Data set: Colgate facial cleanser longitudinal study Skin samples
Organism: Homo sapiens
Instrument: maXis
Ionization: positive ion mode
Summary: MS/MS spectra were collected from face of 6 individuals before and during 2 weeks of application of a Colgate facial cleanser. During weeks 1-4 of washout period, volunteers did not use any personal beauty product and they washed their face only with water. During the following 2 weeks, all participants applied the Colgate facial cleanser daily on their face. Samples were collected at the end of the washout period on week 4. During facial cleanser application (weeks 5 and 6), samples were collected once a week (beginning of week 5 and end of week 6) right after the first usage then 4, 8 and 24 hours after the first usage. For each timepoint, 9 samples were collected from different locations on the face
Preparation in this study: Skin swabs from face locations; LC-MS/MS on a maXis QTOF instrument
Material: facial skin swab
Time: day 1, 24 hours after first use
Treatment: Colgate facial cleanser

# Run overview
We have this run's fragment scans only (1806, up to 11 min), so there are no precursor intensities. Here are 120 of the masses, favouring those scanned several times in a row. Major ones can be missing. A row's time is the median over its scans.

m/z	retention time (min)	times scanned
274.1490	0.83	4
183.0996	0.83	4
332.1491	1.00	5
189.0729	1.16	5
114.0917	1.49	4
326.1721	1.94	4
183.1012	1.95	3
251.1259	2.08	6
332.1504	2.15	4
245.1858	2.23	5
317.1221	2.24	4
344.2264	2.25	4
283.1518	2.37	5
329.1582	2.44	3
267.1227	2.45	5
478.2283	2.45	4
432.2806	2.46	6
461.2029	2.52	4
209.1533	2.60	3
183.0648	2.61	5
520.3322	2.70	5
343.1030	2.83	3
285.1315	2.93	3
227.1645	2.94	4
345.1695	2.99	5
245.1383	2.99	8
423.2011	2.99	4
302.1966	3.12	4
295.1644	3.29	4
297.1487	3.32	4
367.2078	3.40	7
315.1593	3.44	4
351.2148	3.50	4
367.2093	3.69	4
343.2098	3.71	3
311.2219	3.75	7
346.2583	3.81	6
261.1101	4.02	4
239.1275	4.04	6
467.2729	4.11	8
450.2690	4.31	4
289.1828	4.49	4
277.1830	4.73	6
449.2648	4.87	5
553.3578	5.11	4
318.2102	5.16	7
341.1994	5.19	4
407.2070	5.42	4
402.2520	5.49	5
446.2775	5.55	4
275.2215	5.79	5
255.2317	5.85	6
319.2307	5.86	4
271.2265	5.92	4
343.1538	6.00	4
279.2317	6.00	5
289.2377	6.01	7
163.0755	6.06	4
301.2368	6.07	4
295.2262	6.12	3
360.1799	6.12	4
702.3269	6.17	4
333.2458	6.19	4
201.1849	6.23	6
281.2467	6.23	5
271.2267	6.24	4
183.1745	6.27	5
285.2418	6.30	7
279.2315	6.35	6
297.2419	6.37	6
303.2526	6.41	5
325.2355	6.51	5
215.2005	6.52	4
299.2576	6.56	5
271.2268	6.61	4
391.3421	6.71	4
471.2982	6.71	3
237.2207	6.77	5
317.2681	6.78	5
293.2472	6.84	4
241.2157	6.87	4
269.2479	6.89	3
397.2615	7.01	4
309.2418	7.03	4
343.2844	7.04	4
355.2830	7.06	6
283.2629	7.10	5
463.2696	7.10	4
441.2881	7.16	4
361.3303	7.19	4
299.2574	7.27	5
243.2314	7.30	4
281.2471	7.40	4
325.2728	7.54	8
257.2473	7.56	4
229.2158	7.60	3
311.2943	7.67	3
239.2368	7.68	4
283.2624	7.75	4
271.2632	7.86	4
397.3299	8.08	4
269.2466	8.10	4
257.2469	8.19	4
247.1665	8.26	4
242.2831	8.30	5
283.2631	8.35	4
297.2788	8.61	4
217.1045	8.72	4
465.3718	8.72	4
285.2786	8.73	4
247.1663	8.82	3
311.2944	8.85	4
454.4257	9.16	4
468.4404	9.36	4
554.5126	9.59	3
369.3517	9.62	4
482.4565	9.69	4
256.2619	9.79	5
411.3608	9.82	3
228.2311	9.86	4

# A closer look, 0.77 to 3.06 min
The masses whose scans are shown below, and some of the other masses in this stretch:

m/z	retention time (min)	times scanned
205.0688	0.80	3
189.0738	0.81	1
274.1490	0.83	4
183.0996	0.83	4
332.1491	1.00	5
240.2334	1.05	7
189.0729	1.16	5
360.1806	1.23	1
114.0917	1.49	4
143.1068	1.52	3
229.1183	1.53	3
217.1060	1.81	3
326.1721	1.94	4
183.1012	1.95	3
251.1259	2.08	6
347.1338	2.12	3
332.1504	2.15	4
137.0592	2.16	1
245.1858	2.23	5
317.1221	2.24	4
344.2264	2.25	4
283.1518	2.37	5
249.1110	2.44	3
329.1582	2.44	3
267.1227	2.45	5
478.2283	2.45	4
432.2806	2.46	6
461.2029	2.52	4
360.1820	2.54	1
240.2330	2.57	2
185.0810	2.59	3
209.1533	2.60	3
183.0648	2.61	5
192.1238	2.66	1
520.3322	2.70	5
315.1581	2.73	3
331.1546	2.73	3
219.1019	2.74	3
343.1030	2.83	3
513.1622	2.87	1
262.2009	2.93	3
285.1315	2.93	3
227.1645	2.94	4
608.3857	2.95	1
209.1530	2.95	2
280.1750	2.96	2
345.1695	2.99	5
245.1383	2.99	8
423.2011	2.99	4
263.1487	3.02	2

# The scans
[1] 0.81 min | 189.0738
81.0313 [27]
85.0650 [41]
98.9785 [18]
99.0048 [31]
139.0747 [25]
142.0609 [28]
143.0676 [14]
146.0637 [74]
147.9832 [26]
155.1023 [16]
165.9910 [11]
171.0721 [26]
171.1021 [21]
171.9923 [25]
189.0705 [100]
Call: Ion formula probably C11H10NO2+. The selected precursor is its M+1 isotope peak.

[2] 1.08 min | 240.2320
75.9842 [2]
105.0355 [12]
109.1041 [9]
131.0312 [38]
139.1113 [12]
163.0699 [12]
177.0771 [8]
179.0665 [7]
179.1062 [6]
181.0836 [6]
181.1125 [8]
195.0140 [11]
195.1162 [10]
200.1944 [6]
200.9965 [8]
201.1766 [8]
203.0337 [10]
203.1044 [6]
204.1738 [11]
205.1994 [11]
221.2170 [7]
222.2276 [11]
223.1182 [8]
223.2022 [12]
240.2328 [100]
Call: Ion formula probably C15H30NO+. A better scan would help confirm this.

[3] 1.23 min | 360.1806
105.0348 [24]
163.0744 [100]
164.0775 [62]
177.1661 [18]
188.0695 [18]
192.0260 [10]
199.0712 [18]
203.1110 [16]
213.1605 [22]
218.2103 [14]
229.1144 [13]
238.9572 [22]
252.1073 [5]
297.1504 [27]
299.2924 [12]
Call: Likely formula C20H25NO5 ([M+H]+, ion C20H26NO5+). Some main peaks are unassigned, so the spectrum may be mixed.

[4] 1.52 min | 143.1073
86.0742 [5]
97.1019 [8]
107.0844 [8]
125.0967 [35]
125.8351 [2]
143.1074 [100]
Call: Likely formula C8H14O2 ([M+H]+, ion C8H15O2+).
Ranked candidates for C8H14O2 [M+H]+: gamma-Octanolactone, CCCCC1CCC(=O)O1 14%; 3,4,4-trimethyloxan-2-one, CC1C(=O)OCCC1(C)C 5%; 6,7-dimethyloxepan-2-one, CC1CCCC(=O)OC1C 5%; 5,5,6-trimethyloxan-2-one, CC1OC(=O)CCC1(C)C 4%; 3-methyl-4-(2-methylpropyl)oxetan-2-one, CC(C)CC1OC(=O)C1C 4%; other 68%
Annotated peaks: m/z 97.1019 C7H13+ (loss of CH2O2); m/z 107.0844 C8H11+ (loss of 2 H2O); m/z 125.0967 C8H13O+ (loss of H2O); m/z 143.1074 C8H15O2+ (precursor)

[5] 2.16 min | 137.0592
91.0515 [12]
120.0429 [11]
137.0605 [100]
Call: Ion formula probably C8H9O2+. A better scan would help confirm this.

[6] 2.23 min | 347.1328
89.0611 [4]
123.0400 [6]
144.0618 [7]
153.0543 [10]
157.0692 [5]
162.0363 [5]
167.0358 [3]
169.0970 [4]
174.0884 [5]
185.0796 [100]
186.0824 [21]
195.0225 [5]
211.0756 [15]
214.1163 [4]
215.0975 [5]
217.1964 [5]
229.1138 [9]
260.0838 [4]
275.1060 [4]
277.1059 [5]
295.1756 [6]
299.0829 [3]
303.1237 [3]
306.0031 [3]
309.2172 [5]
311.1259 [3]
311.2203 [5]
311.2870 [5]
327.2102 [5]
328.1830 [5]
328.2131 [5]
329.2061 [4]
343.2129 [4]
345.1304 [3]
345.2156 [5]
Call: Ion formula probably C15H23O9+. Possibly formed in the source.

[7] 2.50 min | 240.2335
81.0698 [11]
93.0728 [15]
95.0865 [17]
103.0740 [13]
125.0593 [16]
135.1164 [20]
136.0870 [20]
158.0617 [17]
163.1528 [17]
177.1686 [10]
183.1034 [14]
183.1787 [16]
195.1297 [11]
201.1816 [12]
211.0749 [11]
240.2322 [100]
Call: Ion formula probably C15H30NO+. A better scan would help confirm this. Some main peaks are unassigned, so the spectrum may be mixed.

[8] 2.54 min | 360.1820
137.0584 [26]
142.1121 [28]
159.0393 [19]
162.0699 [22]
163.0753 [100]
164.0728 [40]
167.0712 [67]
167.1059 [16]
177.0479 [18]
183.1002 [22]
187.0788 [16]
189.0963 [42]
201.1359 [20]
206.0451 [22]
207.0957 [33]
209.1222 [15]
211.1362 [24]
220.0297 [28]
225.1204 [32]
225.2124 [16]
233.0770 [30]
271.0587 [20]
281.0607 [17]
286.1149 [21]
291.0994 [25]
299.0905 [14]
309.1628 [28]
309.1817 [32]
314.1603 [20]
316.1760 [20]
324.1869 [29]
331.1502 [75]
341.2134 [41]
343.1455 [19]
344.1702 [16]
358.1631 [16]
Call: Ion formula probably C20H26NO5+. A better scan would help confirm this. Some main peaks are unassigned, so the spectrum may be mixed.

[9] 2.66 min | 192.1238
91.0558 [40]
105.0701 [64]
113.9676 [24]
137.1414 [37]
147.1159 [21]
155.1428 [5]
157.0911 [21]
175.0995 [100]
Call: Ion formula probably C9H14N5+.
Annotated peaks: m/z 175.0995 C9H11N4+ (loss of NH3)

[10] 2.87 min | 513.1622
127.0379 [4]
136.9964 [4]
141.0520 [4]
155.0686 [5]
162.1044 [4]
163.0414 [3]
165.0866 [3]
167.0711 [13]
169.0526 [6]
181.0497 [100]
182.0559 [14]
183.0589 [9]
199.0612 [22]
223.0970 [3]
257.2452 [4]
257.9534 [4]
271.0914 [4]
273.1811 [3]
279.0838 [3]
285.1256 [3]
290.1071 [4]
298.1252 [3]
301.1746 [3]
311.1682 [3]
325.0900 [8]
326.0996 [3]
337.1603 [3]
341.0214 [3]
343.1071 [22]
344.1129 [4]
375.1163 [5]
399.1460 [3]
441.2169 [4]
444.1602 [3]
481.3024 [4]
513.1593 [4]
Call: Likely formula C23H28O13 ([M+H]+, ion C23H29O13+). A better scan would help confirm this.
Ranked candidates for C23H28O13 [M+H]+: COc1cc(C(=O)OCC2OC(Oc3cc(O)c(OC)c(OC)c3)C(O)C(O)C2O)cc(OC)c1O 14%; COc1cc(O)cc(OC)c1OC1OC(COC(=O)c2c(OC)cc(O)cc2OC)C(O)C(O)C1O 12%; COc1cc(C(=O)OCC2OC(Oc3c(OC)cc(O)cc3OC)C(O)C(O)C2O)cc(OC)c1O 3%; other 71%
Annotated peaks: m/z 167.0711 C9H11O3+; m/z 181.0497 C9H9O4+; m/z 199.0612 C9H11O5+; m/z 325.0900 C15H17O8+ (loss of C8H12O5); m/z 375.1163 C12H23O13+ (loss of C11H6); m/z 513.1593 C23H29O13+ (precursor)

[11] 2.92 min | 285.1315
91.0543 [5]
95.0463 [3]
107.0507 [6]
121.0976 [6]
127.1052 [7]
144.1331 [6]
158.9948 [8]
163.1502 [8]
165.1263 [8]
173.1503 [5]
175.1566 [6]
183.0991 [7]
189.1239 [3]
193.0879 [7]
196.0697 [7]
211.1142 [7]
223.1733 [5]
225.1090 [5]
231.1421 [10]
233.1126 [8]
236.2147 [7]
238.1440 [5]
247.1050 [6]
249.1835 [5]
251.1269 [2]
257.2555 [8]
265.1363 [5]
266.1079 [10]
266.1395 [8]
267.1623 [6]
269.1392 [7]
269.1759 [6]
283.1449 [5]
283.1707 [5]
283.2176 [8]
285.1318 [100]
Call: Ion formula probably C12H22NaO6+. This ion alone may not settle the call.

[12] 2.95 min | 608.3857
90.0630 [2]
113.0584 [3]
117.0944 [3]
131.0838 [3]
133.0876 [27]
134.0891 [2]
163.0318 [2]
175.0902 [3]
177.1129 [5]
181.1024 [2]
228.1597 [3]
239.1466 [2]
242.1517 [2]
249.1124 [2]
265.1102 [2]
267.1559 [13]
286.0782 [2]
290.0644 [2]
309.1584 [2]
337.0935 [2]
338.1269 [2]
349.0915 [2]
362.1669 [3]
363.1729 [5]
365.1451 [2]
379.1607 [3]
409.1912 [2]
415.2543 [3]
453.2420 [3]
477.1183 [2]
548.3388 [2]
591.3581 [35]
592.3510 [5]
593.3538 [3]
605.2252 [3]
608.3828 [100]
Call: The ion is C26H58NO14+. A better scan would help confirm this.
Annotated peaks: m/z 177.1129 C8H17O4+; m/z 181.1024 C14H13+; m/z 228.1597 C12H22NO3+; m/z 249.1124 C14H17O4+; m/z 286.0782 C8H16NO10+; m/z 362.1669 C12H28NO11+; m/z 415.2543 C18H39O10+ (loss of C8H19NO4); m/z 591.3581 C26H55O14+ (loss of NH3); m/z 592.3510 C25H54NO14+ (loss of CH4); m/z 608.3828 C26H58NO14+ (precursor)

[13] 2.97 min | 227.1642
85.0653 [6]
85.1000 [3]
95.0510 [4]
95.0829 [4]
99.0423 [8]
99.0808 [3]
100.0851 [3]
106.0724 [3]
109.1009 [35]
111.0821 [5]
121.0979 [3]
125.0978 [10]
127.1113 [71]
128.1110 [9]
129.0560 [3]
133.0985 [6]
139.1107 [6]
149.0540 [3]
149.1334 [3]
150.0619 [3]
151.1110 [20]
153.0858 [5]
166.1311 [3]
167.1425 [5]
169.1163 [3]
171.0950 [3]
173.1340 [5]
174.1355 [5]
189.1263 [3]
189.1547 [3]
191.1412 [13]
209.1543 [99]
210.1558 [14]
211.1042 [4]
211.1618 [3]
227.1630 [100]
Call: Likely formula C13H22O3 ([M+H]+, ion C13H23O3+).
Ranked candidates for C13H22O3 [M+H]+: 6,6-dimethyl-2,5,10-undecanetrione, CC(=O)CCCC(C)(C)C(=O)CCC(C)=O 18%; other 82%
Annotated peaks: m/z 85.0653 C5H9O+ (loss of C8H14O2); m/z 109.1009 C8H13+ (loss of C5H10O3); m/z 127.1113 C8H15O+ (loss of C5H8O2); m/z 139.1107 C9H15O+ (loss of C4H8O2); m/z 151.1110 C10H15O+ (loss of C3H8O2); m/z 167.1425 C11H19O+ (loss of C2H4O2); m/z 173.1340 C13H17+ (loss of 3 H2O); m/z 209.1543 C13H21O2+ (loss of H2O); m/z 227.1630 C13H23O3+ (precursor)

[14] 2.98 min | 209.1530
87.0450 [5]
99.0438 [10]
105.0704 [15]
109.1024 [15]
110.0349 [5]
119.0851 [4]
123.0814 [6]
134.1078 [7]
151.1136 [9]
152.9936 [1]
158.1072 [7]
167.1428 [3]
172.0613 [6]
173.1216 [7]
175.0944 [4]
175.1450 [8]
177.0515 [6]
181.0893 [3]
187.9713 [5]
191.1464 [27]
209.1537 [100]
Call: Likely formula C13H20O2 ([M+H]+, ion C13H21O2+).

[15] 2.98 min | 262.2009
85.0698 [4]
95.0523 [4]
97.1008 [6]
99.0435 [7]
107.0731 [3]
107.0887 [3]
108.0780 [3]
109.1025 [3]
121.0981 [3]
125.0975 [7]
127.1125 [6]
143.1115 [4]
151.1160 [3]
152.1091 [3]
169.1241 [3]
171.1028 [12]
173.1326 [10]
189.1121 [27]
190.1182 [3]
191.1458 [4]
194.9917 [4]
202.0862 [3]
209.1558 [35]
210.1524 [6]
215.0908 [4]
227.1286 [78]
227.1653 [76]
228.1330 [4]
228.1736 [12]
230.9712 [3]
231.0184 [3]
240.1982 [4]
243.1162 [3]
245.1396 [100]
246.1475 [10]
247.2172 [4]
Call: Ion formula probably C13H28NO4+. Some main peaks are unassigned, so the spectrum may be mixed.

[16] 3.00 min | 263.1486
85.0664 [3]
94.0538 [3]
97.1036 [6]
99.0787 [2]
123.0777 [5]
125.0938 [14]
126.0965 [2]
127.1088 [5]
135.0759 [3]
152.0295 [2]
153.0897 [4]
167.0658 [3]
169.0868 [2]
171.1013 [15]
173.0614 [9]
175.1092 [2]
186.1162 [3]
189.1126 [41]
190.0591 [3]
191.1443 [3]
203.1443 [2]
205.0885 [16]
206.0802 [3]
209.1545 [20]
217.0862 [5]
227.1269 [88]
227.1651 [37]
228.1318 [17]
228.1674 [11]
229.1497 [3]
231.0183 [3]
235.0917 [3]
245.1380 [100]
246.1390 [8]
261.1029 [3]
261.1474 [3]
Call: Likely formula C12H22O6 ([M+H]+, ion C12H23O6+). Likely class: Hydroxy acids and derivatives. A better scan would help confirm this.
Annotated peaks: m/z 171.1013 C9H15O3+ (loss of C3H8O3); m/z 189.1126 C9H17O4+ (loss of C3H6O2); m/z 227.1269 C12H19O4+ (loss of 2 H2O); m/z 245.1380 C12H21O5+ (loss of H2O)

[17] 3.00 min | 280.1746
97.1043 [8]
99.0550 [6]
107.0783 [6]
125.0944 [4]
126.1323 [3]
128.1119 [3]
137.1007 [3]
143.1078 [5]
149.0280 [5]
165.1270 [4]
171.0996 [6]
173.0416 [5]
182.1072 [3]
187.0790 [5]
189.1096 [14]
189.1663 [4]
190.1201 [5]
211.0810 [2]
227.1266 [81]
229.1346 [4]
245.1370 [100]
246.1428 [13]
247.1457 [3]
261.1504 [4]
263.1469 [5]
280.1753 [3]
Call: Comes out with scan 16, and the two masses fit one molecule, C12H22O6, as [M+H]+ there and [M+NH4]+ here. The ion is then C12H26NO6+.
Annotated peaks: m/z 143.1078 C8H15O2+ (loss of C4H11NO4); m/z 227.1266 C12H19O4+ (loss of 2 H2O + NH3); m/z 245.1370 C12H21O5+ (loss of H2O + NH3); m/z 280.1753 C12H26NO6+ (precursor)

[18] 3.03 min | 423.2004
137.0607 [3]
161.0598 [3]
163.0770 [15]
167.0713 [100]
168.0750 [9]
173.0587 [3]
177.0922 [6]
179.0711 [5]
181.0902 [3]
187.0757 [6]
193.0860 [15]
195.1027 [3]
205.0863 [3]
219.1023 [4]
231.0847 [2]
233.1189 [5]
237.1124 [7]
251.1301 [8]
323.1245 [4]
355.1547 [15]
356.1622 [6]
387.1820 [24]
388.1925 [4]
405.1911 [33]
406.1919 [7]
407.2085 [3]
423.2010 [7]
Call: [M+H]+ of C22H30O8; best candidate, uncertain: 5,5'-Dimethoxysecoisolariciresinol, COc1cc(CC(CO)C(CO)Cc2cc(OC)c(O)c(OC)c2)cc(OC)c1O. Likely class: Dibenzylbutane lignans.
Ranked candidates for C22H30O8 [M+H]+: 5,5'-Dimethoxysecoisolariciresinol, COc1cc(CC(CO)C(CO)Cc2cc(OC)c(O)c(OC)c2)cc(OC)c1O 57%; other 43%
Annotated peaks: m/z 163.0770 C10H11O2+; m/z 167.0713 C9H11O3+; m/z 177.0922 C11H13O2+; m/z 179.0711 C10H11O3+; m/z 187.0757 C12H11O2+; m/z 193.0860 C11H13O3+; m/z 233.1189 C14H17O3+ (loss of C8H14O5); m/z 237.1124 C13H17O4+ (loss of C9H14O4); m/z 251.1301 C14H19O4+ (loss of C8H12O4); m/z 355.1547 C21H23O5+; m/z 387.1820 C22H27O6+ (loss of 2 H2O); m/z 405.1911 C22H29O7+ (loss of H2O); m/z 423.2010 C22H31O8+ (precursor)

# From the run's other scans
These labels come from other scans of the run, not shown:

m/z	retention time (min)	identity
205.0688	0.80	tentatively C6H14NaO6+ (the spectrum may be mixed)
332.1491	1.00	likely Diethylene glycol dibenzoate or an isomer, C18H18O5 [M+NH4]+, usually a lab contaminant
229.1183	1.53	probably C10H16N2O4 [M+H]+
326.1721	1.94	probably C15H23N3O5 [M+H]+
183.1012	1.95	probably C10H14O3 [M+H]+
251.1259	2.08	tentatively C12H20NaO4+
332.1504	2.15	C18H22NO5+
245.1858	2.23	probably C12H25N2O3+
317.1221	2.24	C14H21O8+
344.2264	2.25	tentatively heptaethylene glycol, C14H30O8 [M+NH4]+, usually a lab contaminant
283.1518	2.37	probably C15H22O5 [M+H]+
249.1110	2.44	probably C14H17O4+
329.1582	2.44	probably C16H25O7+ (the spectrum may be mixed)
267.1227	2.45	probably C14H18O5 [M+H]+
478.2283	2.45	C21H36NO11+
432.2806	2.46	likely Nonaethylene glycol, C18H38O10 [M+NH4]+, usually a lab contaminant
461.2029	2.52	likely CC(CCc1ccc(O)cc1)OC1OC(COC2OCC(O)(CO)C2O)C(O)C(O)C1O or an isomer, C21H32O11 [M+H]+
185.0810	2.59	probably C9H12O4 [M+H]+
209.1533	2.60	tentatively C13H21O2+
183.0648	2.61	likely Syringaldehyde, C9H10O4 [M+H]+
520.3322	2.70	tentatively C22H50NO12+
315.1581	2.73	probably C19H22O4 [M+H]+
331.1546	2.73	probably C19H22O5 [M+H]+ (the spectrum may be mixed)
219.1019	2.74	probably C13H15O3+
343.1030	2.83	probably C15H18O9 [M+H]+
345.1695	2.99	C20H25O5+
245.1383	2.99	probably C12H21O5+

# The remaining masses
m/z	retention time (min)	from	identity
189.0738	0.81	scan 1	perhaps an isotope peak of C11H10NO2+
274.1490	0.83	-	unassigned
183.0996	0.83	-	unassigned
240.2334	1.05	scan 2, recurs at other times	tentatively C15H30NO+ (perhaps background, or a peak's tail)
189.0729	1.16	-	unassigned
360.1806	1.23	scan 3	probably C20H25NO5 [M+H]+ (the spectrum may be mixed)
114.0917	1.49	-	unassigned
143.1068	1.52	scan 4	probably C8H14O2 [M+H]+
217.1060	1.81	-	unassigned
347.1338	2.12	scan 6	tentatively C15H23O9+
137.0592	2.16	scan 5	tentatively C8H9O2+
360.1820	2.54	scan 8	tentatively C20H26NO5+ (the spectrum may be mixed)
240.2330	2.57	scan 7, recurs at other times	tentatively C15H30NO+ (the spectrum may be mixed) (perhaps background, or a peak's tail)
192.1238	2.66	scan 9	tentatively C9H14N5+
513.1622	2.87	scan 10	probably C23H28O13 [M+H]+
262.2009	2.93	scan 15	tentatively C13H28NO4+ (the spectrum may be mixed)
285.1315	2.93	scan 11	tentatively C12H22NaO6+
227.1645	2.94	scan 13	probably C13H22O3 [M+H]+
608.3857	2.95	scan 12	probably C26H58NO14+
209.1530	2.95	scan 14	probably C13H20O2 [M+H]+
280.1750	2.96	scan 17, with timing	probably [M+NH4]+ of the molecule that gives 263.1487 (C12H22O6)
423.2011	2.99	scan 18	tentatively 5,5'-Dimethoxysecoisolariciresinol, C22H30O8 [M+H]+
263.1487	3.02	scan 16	probably C12H22O6 [M+H]+

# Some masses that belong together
- At 3.02 min, 2 masses probably come from one molecule, C12H22O6: 263.1487 [M+H]+ and 280.1750 [M+NH4]+.